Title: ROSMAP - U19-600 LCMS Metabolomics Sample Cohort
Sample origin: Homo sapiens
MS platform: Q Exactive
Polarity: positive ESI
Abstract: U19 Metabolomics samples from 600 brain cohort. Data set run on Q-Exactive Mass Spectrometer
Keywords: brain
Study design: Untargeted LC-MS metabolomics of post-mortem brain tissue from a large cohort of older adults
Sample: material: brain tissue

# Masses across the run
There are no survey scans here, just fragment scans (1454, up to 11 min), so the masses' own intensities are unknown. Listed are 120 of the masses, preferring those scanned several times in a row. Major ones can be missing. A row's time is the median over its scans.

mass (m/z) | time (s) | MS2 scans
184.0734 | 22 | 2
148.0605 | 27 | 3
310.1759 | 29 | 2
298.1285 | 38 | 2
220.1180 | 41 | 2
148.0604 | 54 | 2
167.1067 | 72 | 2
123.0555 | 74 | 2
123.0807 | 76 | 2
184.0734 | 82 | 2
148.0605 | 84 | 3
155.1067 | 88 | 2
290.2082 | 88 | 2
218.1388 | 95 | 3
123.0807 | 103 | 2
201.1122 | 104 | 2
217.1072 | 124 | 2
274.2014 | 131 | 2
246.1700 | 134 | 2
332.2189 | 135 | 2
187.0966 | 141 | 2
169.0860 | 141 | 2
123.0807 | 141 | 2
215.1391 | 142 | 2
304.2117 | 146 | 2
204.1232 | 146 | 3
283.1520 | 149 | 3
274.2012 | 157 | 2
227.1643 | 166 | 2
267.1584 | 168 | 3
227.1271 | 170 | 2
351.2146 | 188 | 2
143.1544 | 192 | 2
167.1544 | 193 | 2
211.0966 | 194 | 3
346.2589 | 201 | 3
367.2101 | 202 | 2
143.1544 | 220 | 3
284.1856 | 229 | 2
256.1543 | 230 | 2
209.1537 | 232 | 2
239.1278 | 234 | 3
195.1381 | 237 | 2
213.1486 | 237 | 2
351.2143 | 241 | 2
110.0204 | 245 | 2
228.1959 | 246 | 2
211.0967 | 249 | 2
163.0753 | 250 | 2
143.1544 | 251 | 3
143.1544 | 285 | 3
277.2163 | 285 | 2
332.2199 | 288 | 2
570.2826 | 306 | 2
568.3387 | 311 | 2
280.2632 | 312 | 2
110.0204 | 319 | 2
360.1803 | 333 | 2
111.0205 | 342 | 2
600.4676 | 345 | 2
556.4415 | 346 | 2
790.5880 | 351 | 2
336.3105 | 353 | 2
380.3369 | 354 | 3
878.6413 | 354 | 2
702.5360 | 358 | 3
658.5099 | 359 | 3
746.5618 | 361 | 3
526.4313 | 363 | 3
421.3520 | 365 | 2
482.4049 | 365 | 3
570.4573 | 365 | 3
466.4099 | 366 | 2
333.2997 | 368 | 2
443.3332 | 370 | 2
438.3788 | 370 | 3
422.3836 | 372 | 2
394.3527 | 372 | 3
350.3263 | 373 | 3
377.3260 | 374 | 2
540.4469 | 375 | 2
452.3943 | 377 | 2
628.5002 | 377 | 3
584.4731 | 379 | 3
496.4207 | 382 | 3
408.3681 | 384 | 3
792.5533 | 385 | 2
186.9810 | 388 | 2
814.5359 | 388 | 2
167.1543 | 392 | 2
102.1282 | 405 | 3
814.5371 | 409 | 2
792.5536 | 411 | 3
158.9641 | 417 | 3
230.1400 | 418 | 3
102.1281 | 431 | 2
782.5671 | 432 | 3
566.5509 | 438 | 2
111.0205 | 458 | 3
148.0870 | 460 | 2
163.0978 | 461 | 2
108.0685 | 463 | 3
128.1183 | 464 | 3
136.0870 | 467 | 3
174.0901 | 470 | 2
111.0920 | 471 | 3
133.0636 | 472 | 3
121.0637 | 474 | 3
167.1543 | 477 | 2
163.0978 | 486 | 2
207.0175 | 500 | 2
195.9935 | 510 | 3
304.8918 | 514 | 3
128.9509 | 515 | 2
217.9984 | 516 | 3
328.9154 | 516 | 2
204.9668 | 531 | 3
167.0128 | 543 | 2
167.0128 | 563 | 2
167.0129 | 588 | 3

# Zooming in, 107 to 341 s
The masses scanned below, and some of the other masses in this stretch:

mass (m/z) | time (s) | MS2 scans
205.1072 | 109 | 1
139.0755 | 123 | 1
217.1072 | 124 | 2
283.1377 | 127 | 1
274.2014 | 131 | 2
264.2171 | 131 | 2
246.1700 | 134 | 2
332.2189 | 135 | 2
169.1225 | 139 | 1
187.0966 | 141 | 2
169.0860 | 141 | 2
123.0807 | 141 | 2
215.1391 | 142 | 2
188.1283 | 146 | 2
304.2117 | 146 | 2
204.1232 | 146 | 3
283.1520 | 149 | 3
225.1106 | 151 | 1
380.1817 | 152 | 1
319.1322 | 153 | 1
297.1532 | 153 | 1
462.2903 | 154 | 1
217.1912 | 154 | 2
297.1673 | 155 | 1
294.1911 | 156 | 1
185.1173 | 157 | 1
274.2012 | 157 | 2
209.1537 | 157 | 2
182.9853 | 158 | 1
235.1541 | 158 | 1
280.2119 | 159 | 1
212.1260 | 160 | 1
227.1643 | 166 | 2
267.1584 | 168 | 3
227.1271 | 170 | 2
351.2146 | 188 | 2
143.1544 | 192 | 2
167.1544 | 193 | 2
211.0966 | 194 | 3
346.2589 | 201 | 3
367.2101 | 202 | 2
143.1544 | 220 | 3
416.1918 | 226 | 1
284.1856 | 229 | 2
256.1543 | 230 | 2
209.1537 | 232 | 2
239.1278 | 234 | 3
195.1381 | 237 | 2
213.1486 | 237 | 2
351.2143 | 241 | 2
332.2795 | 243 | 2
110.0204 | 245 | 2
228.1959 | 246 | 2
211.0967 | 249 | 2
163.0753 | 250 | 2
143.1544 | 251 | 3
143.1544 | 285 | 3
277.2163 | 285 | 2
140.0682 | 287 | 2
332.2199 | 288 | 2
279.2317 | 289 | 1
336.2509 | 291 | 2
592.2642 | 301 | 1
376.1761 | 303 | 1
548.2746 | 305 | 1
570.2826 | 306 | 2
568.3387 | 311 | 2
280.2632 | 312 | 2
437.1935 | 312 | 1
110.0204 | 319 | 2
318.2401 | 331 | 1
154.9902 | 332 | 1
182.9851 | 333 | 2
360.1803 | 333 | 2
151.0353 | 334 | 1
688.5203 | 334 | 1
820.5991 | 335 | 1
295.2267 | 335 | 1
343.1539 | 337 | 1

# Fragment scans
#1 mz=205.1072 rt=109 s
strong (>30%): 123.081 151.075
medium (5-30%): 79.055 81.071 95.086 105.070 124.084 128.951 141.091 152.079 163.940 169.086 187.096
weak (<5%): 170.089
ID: C9H17O5+; most likely C9H16O5 as [M+H]+. No structure assigned.
Annotated peaks:
- 79.055 C6H7+
- 81.071 C6H9+
- 95.086 C7H11+
- 105.070 C8H9+
- 123.081 C8H11O+
- 141.091 C8H13O2+ (loss of CH2O2 + H2O)
- 151.075 C9H11O2+ (loss of 3 H2O)
- 169.086 C9H13O3+ (loss of 2 H2O)
- 187.096 C9H15O4+ (loss of H2O)

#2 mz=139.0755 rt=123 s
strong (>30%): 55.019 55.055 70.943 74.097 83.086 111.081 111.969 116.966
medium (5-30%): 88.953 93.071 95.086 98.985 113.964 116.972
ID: Composition C8H11O2+; not identified further.
Annotated peaks:
- 55.019 C3H3O+ (loss of C5H8O)
- 55.055 C4H7+ (loss of C4H4O2)
- 83.086 C6H11+ (loss of C2O2)
- 93.071 C7H9+ (loss of CH2O2)
- 95.086 C7H11+ (loss of CO2)
- 111.081 C7H11O+ (loss of CO)

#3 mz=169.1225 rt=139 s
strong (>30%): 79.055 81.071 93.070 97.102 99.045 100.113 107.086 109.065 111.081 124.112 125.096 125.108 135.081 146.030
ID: Composition C10H17O2+; not identified further.
Annotated peaks:
- 79.055 C6H7+ (loss of C4H10O2)
- 81.071 C6H9+ (loss of C4H8O2)
- 93.070 C7H9+ (loss of C3H8O2)
- 97.102 C7H13+ (loss of C3H4O2)
- 99.045 C5H7O2+ (loss of C5H10)
- 107.086 C8H11+ (loss of C2H6O2)
- 109.065 C7H9O+ (loss of C3H8O)
- 111.081 C7H11O+ (loss of C3H6O)
- 125.096 C8H13O+ (loss of C2H4O)
- 135.081 C9H11O+

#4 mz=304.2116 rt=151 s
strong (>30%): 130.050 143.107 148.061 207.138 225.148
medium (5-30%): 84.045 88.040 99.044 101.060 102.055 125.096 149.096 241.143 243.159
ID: Ion formula probably C15H30NO5+.
Annotated peaks:
- 99.044 C5H7O2+
- 101.060 C5H9O2+
- 125.096 C8H13O+
- 143.107 C8H15O2+
- 149.096 C10H13O+
- 207.138 C13H19O2+
- 225.148 C13H21O3+
- 241.143 C13H21O4+
- 243.159 C13H23O4+ (loss of C2H7NO)

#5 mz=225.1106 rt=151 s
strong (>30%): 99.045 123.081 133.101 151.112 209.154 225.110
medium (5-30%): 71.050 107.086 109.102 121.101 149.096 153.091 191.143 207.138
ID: Ion formula probably C10H18NaO4+. The call may need more than this one scan.
Annotated peaks:
- 71.050 C4H7O+
- 99.045 C5H7O2+
- 107.086 C8H11+
- 109.102 C8H13+
- 121.101 C9H13+
- 123.081 C8H11O+
- 133.101 C10H13+
- 149.096 C10H13O+
- 151.112 C10H15O+
- 153.091 C9H13O2+
- 225.110 C10H18NaO4+ precursor

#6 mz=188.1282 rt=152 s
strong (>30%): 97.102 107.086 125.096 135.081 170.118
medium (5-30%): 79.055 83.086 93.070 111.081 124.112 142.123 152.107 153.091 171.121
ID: Tentatively 9-amino-9-oxononanoic acid, NC(=O)CCCCCCCC(=O)O (C9H17NO3, [M+H]+). Likely class: Fatty Acyls.
Annotated peaks:
- 79.055 C6H7+
- 83.086 C6H11+
- 93.070 C7H9+
- 97.102 C7H13+ (loss of C2H5NO3)
- 107.086 C8H11+
- 111.081 C7H11O+ (loss of C2H7NO2)
- 124.112 C8H14N+ (loss of CH2O2 + H2O)
- 125.096 C8H13O+ (loss of CH5NO2)
- 135.081 C9H11O+ (loss of 2 H2O + NH3)
- 142.123 C8H16NO+ (loss of CH2O2)
- 152.107 C9H14NO+ (loss of 2 H2O)
- 153.091 C9H13O2+ (loss of H2O + NH3)
- 170.118 C9H16NO2+ (loss of H2O)
Chance of each structure for C9H17NO3 [M+H]+:
- 9-amino-9-oxononanoic acid, NC(=O)CCCCCCCC(=O)O: 52%
- 8-amino-7-oxononanoic acid, CC(N)C(=O)CCCCCC(=O)O: 7%
- 8-amino-2-methyl-8-oxooctanoic acid, CC(CCCCCC(N)=O)C(=O)O: 5%
- none of these: 36%

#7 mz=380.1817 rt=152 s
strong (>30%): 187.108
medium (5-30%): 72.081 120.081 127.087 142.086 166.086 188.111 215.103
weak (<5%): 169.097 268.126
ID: [M+H]+ of C18H25N3O6; a weak lead is Asp-Val-Phe, CC(C)C(NC(=O)C(N)CC(=O)O)C(=O)NC(Cc1ccccc1)C(=O)O or something close to it. Likely class: Polypeptides.
Annotated peaks:
- 72.081 C4H10N+
- 120.081 C8H10N+
- 127.087 C6H11N2O+
- 142.086 C7H12NO2+
- 166.086 C9H12NO2+
- 169.097 C8H13N2O2+
- 187.108 C8H15N2O3+
- 215.103 C9H15N2O4+

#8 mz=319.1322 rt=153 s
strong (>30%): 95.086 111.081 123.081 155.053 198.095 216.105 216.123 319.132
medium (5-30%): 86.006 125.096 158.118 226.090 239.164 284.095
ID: Ion formula probably C13H23N2O5S+.
Annotated peaks:
- 86.006 C3H4NS+
- 95.086 C7H11+
- 111.081 C7H11O+
- 123.081 C8H11O+
- 125.096 C8H13O+
- 155.053 C8H11OS+
- 158.118 C8H16NO2+
- 198.095 C10H16NOS+
- 216.105 C10H18NO2S+
- 216.123 C10H18NO4+
- 226.090 C11H16NO2S+ (loss of C2H7NO3)
- 319.132 C13H23N2O5S+ precursor
Chance of each structure for C13H22N2O5S [M+H]+:
- O=C(O)CCCCCCC1NC(C(=O)NCC(=O)O)CS1 (in silico): 12%
- none of these: 88%

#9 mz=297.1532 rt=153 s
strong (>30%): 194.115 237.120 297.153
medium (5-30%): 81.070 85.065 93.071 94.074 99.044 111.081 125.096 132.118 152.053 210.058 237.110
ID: Losses from the precursor: C8H13NO5 to 94.074. By mass alone: 125.096 C8H13O+, 111.081 C7H11O+, 99.044 C5H7O2+, 93.071 C7H9+, 85.065 C5H9O+, 81.070 C6H9+. Formula: undetermined. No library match.

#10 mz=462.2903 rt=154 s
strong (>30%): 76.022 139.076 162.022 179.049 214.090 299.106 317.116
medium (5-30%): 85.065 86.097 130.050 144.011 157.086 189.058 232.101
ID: By mass alone: 157.086 C8H13O3+, 130.050 C5H8NO3+, 86.097 C5H12N+, 85.065 C5H9O+. Formula: undetermined. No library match.

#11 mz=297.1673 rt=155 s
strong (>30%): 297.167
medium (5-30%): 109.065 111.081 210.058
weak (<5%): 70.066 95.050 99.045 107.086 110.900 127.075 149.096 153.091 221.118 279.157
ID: Losses from the precursor: H2O to 279.157. By mass alone: 111.081 C7H11O+, 107.086 C8H11+, 99.045 C5H7O2+, 95.050 C6H7O+, 70.066 C4H8N+. Formula: undetermined. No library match.

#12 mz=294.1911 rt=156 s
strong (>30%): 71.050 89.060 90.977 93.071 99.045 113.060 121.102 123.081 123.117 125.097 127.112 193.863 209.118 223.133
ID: Ion formula probably C13H28NO6+.
Annotated peaks:
- 71.050 C4H7O+
- 89.060 C4H9O2+
- 93.071 C7H9+
- 99.045 C5H7O2+
- 113.060 C6H9O2+
- 121.102 C9H13+
- 123.081 C8H11O+
- 123.117 C9H15+
- 125.097 C8H13O+
- 127.112 C8H15O+
- 209.118 C12H17O3+
- 223.133 C13H19O3+

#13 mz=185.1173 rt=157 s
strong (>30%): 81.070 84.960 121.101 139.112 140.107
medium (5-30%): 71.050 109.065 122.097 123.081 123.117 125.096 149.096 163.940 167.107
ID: Losses from the precursor: H2O to 167.107, 2 H2O to 149.096, CH2O2 to 139.112, CH2O2 + H2O to 121.101. By mass alone: 140.107 C8H14NO+, 139.112 C9H15O+, 125.096 C8H13O+, 123.117 C9H15+, 123.081 C8H11O+, 122.097 C8H12N+, 121.101 C9H13+, 109.065 C7H9O+, 81.070 C6H9+. Formula: undetermined. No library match.

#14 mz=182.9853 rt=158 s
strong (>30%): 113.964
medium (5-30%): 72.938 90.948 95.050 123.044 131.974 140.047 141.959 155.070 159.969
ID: Probably not a sample metabolite as such: iron adduct ion, FeC5H7N2O2+.

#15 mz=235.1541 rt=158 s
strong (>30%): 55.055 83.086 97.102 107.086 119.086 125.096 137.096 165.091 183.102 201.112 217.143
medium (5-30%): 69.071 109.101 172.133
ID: Tentatively the lipid MG 8:0;O (C11H22O5, [M+H]+).
Annotated peaks:
- 55.055 C4H7+
- 69.071 C5H9+
- 83.086 C6H11+
- 97.102 C7H13+
- 107.086 C8H11+
- 109.101 C8H13+
- 119.086 C9H11+
- 125.096 C8H13O+
- 137.096 C9H13O+
- 165.091 C10H13O2+
- 183.102 C10H15O3+
- 201.112 C10H17O4+
- 217.143 C11H21O4+ (loss of H2O)

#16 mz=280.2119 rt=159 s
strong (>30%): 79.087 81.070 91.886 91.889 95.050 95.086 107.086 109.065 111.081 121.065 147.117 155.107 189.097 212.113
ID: Composition C13H30NO5+; not identified further. This ion alone may not settle the call.

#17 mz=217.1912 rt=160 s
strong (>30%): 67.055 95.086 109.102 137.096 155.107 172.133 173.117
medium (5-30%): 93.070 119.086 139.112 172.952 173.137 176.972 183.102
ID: Ion formula probably C11H25N2O2+. This ion alone may not settle the call.
Annotated peaks:
- 67.055 C5H7+
- 93.070 C7H9+
- 95.086 C7H11+
- 109.102 C8H13+
- 119.086 C9H11+
- 139.112 C9H15O+
- 172.133 C9H18NO2+ (loss of C2H7N)

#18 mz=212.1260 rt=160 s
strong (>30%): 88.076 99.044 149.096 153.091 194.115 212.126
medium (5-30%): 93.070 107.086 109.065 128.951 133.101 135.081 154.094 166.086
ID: Losses from the precursor: H2O to 194.115. By mass alone: 88.076 C4H10NO+. Tentative formulas, best first: C9H19NNaO3+, score 0.09. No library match.

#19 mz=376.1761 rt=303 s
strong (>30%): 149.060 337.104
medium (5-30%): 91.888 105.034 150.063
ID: [M+NH4]+ of C20H22O6: Triethylene glycol dibenzoate, O=C(OCCOCCOCCOC(=O)c1ccccc1)c1ccccc1. Likely class: Benzene and substituted derivatives.
Annotated peaks:
- 105.034 C7H5O+ benzoyl
- 149.060 C9H9O2+ (piece *CCOC(=O)c1ccccc1)
Chance of each structure for C20H22O6 [M+NH4]+:
- Triethylene glycol dibenzoate, O=C(OCCOCCOCCOC(=O)c1ccccc1)c1ccccc1: 90%
- none of these: 10%

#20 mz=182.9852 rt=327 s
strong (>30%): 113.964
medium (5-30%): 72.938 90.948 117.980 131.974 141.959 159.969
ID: Reads as inorganic or metal-containing ion.

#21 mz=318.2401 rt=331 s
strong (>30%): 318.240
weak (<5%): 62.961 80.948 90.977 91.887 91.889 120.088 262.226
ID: Composition C18H33NNaO2+; not identified further. This ion alone may not settle the call.

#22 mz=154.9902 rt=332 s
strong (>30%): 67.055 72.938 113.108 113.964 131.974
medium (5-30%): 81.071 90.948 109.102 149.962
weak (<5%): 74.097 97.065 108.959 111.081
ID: Probably not a sample metabolite as such: iron adduct ion, FeC4H7N2O+.

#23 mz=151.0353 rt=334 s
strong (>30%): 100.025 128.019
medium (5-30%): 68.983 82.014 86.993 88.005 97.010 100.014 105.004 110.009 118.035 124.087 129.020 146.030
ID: Probably not a sample metabolite as such: magnesium adduct ion, MgC5H7N2O2+.

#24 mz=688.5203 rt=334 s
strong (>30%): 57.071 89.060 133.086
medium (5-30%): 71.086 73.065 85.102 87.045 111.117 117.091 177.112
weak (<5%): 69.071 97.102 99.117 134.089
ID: [M+NH4]+ of C34H70O12; a weak lead is CCCCCCCCCCCCOCCOCCOCCOCCOCCOCCOCCOCCOCCOCCOCCO or something close to it. Likely class: Organooxygen compounds.
Annotated peaks:
- 57.071 C4H9+
- 69.071 C5H9+
- 71.086 C5H11+
- 73.065 C4H9O+
- 85.102 C6H13+
- 87.045 C4H7O2+
- 89.060 C4H9O2+
- 97.102 C7H13+
- 99.117 C7H15+
- 111.117 C8H15+
- 117.091 C6H13O2+
- 133.086 C6H13O3+
- 177.112 C8H17O4+

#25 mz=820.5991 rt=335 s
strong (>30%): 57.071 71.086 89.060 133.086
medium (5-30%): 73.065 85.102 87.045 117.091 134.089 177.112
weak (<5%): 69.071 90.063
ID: C40H86NO15+; most likely C40H82O15 as [M+NH4]+. No structure assigned.
Annotated peaks:
- 57.071 C4H9+
- 69.071 C5H9+
- 71.086 C5H11+
- 73.065 C4H9O+
- 85.102 C6H13+
- 87.045 C4H7O2+
- 89.060 C4H9O2+
- 117.091 C6H13O2+
- 133.086 C6H13O3+
- 177.112 C8H17O4+

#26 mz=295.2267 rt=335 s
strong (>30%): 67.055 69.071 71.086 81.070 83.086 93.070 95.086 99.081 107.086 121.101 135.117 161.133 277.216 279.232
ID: C18H31O3+; most likely C18H30O3 as [M+H]+. No structure assigned. Likely class: Fatty Acyls.
Annotated peaks:
- 67.055 C5H7+
- 69.071 C5H9+
- 71.086 C5H11+
- 81.070 C6H9+
- 83.086 C6H11+
- 93.070 C7H9+
- 95.086 C7H11+
- 99.081 C6H11O+
- 107.086 C8H11+
- 121.101 C9H13+
- 135.117 C10H15+
- 161.133 C12H17+
- 277.216 C18H29O2+ (loss of H2O)

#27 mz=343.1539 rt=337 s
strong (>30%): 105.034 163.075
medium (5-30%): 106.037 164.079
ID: Tentatively Di(propylene glycol) dibenzoate, CC(COCC(C)OC(=O)c1ccccc1)OC(=O)c1ccccc1 (C20H22O5, [M+H]+). Likely class: Benzene and substituted derivatives.
Annotated peaks:
- 105.034 C7H5O+
- 163.075 C10H11O2+
Chance of each structure for C20H22O5 [M+H]+:
- Di(propylene glycol) dibenzoate, CC(COCC(C)OC(=O)c1ccccc1)OC(=O)c1ccccc1: 61%
- 2-(2-benzoyloxypropoxy)propyl benzoate, CC(COC(=O)c1ccccc1)OCC(C)OC(=O)c1ccccc1: 11%
- 3-(3-benzoyloxypropoxy)propyl benzoate, O=C(OCCCOCCCOC(=O)c1ccccc1)c1ccccc1: 10%
- 2-(1-benzoyloxypropan-2-yloxy)propyl benzoate, CC(COC(=O)c1ccccc1)OC(C)COC(=O)c1ccccc1: 9%
- none of these: 9%

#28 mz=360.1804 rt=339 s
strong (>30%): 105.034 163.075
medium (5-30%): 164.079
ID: Elutes with scan 27, and together they fit one molecule, C20H22O5, as [M+H]+ there and [M+NH4]+ here. Tentatively Di(propylene glycol) dibenzoate, CC(COCC(C)OC(=O)c1ccccc1)OC(=O)c1ccccc1 (C20H22O5, [M+NH4]+). Likely class: Benzene and substituted derivatives.
Annotated peaks:
- 105.034 C7H5O+
- 163.075 C10H11O2+
Chance of each structure for C20H22O5 [M+NH4]+:
- Di(propylene glycol) dibenzoate, CC(COCC(C)OC(=O)c1ccccc1)OC(=O)c1ccccc1: 63%
- 2-(2-benzoyloxypropoxy)propyl benzoate, CC(COC(=O)c1ccccc1)OCC(C)OC(=O)c1ccccc1: 14%
- 2-(1-benzoyloxypropan-2-yloxy)propyl benzoate, CC(COC(=O)c1ccccc1)OC(C)COC(=O)c1ccccc1: 6%
- 3-(3-benzoyloxypropoxy)propyl benzoate, O=C(OCCCOCCCOC(=O)c1ccccc1)c1ccccc1: 4%
- none of these: 13%

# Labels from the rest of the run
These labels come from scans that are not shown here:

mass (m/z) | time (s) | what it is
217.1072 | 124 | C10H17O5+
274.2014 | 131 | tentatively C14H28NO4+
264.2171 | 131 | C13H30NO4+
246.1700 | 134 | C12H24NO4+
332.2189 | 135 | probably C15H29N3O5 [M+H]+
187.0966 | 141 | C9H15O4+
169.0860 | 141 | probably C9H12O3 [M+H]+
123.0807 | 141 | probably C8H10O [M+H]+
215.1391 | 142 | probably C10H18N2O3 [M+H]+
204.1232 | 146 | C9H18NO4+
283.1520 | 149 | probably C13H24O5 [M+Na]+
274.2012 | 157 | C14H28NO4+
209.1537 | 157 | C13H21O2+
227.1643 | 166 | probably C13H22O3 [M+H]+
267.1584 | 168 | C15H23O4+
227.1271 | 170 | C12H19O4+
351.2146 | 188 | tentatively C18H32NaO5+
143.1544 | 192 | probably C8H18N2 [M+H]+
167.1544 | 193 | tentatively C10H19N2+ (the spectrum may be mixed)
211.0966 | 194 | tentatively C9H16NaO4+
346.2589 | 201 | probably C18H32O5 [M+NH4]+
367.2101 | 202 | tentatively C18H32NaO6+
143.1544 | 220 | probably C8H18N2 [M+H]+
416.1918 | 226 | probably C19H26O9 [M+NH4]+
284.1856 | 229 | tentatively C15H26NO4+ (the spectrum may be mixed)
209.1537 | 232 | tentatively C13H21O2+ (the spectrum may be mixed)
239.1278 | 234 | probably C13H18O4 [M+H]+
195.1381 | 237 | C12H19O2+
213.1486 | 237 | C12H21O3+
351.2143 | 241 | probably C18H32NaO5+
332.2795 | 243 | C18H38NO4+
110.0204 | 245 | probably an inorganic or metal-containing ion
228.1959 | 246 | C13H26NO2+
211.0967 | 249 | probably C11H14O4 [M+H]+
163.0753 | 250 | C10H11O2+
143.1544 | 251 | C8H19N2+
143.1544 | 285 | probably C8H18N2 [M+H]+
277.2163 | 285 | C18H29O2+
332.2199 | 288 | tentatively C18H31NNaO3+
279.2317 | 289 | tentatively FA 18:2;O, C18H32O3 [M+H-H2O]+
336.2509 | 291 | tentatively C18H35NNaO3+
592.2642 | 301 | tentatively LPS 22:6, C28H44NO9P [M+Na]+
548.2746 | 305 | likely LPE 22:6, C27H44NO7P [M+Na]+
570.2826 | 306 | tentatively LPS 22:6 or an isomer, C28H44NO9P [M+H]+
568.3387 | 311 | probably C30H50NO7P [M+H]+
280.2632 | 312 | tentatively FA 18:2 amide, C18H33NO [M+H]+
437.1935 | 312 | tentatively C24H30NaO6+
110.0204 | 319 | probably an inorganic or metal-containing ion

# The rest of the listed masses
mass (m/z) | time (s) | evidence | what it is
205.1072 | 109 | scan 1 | probably C9H16O5 [M+H]+
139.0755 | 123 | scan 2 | C8H11O2+
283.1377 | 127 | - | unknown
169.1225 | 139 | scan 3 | C10H17O2+
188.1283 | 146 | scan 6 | tentatively 9-amino-9-oxononanoic acid, C9H17NO3 [M+H]+
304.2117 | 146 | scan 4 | tentatively C15H30NO5+
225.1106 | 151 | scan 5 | tentatively C10H18NaO4+
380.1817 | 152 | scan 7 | tentatively Asp-Val-Phe or an isomer, C18H25N3O6 [M+H]+
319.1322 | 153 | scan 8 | tentatively C13H23N2O5S+
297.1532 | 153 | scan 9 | unknown
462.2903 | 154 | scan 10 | unknown
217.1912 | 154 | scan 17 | tentatively C11H25N2O2+
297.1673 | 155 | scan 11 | unknown
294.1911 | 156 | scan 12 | tentatively C13H28NO6+
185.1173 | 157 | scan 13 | unknown
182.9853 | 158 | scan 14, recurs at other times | probably an iron adduct ion (perhaps background, or a peak's tail)
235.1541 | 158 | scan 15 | tentatively MG 8:0;O, C11H22O5 [M+H]+
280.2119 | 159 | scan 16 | probably C13H30NO5+
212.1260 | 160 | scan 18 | unknown
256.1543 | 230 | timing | probably [M+NH4]+ of the molecule that gives 239.1278 (C13H18O4)
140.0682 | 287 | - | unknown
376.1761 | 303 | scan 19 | Triethylene glycol dibenzoate, C20H22O6 [M+NH4]+, usually a lab contaminant
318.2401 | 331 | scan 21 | probably C18H33NNaO2+
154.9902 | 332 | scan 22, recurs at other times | probably an iron adduct ion (perhaps background, or a peak's tail)
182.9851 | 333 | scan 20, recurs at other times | probably an inorganic or metal-containing ion (perhaps background, or a peak's tail)
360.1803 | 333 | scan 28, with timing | probably [M+NH4]+ of the molecule that gives 343.1539 (tentatively Di(propylene glycol) dibenzoate), usually a lab contaminant
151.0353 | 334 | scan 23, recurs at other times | probably a magnesium adduct ion (perhaps background, or a peak's tail)
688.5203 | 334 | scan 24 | tentatively CCCCCCCCCCCCOCCOCCOCCOCCOCCOCCOCCOCCOCCOCCOCCO or an isomer, C34H70O12 [M+NH4]+, usually a lab contaminant
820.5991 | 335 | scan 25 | probably C40H82O15 [M+NH4]+
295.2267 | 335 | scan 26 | probably C18H30O3 [M+H]+
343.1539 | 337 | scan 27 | tentatively Di(propylene glycol) dibenzoate, C20H22O5 [M+H]+, usually a lab contaminant

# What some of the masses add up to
- At 234 s, 2 masses probably come from one molecule, C13H18O4: 239.1278 [M+H]+ and 256.1543 [M+NH4]+.
- At 337 s, 2 masses probably come from one molecule, tentatively Di(propylene glycol) dibenzoate (C20H22O5), usually a lab contaminant: 343.1539 [M+H]+ and 360.1803 [M+NH4]+.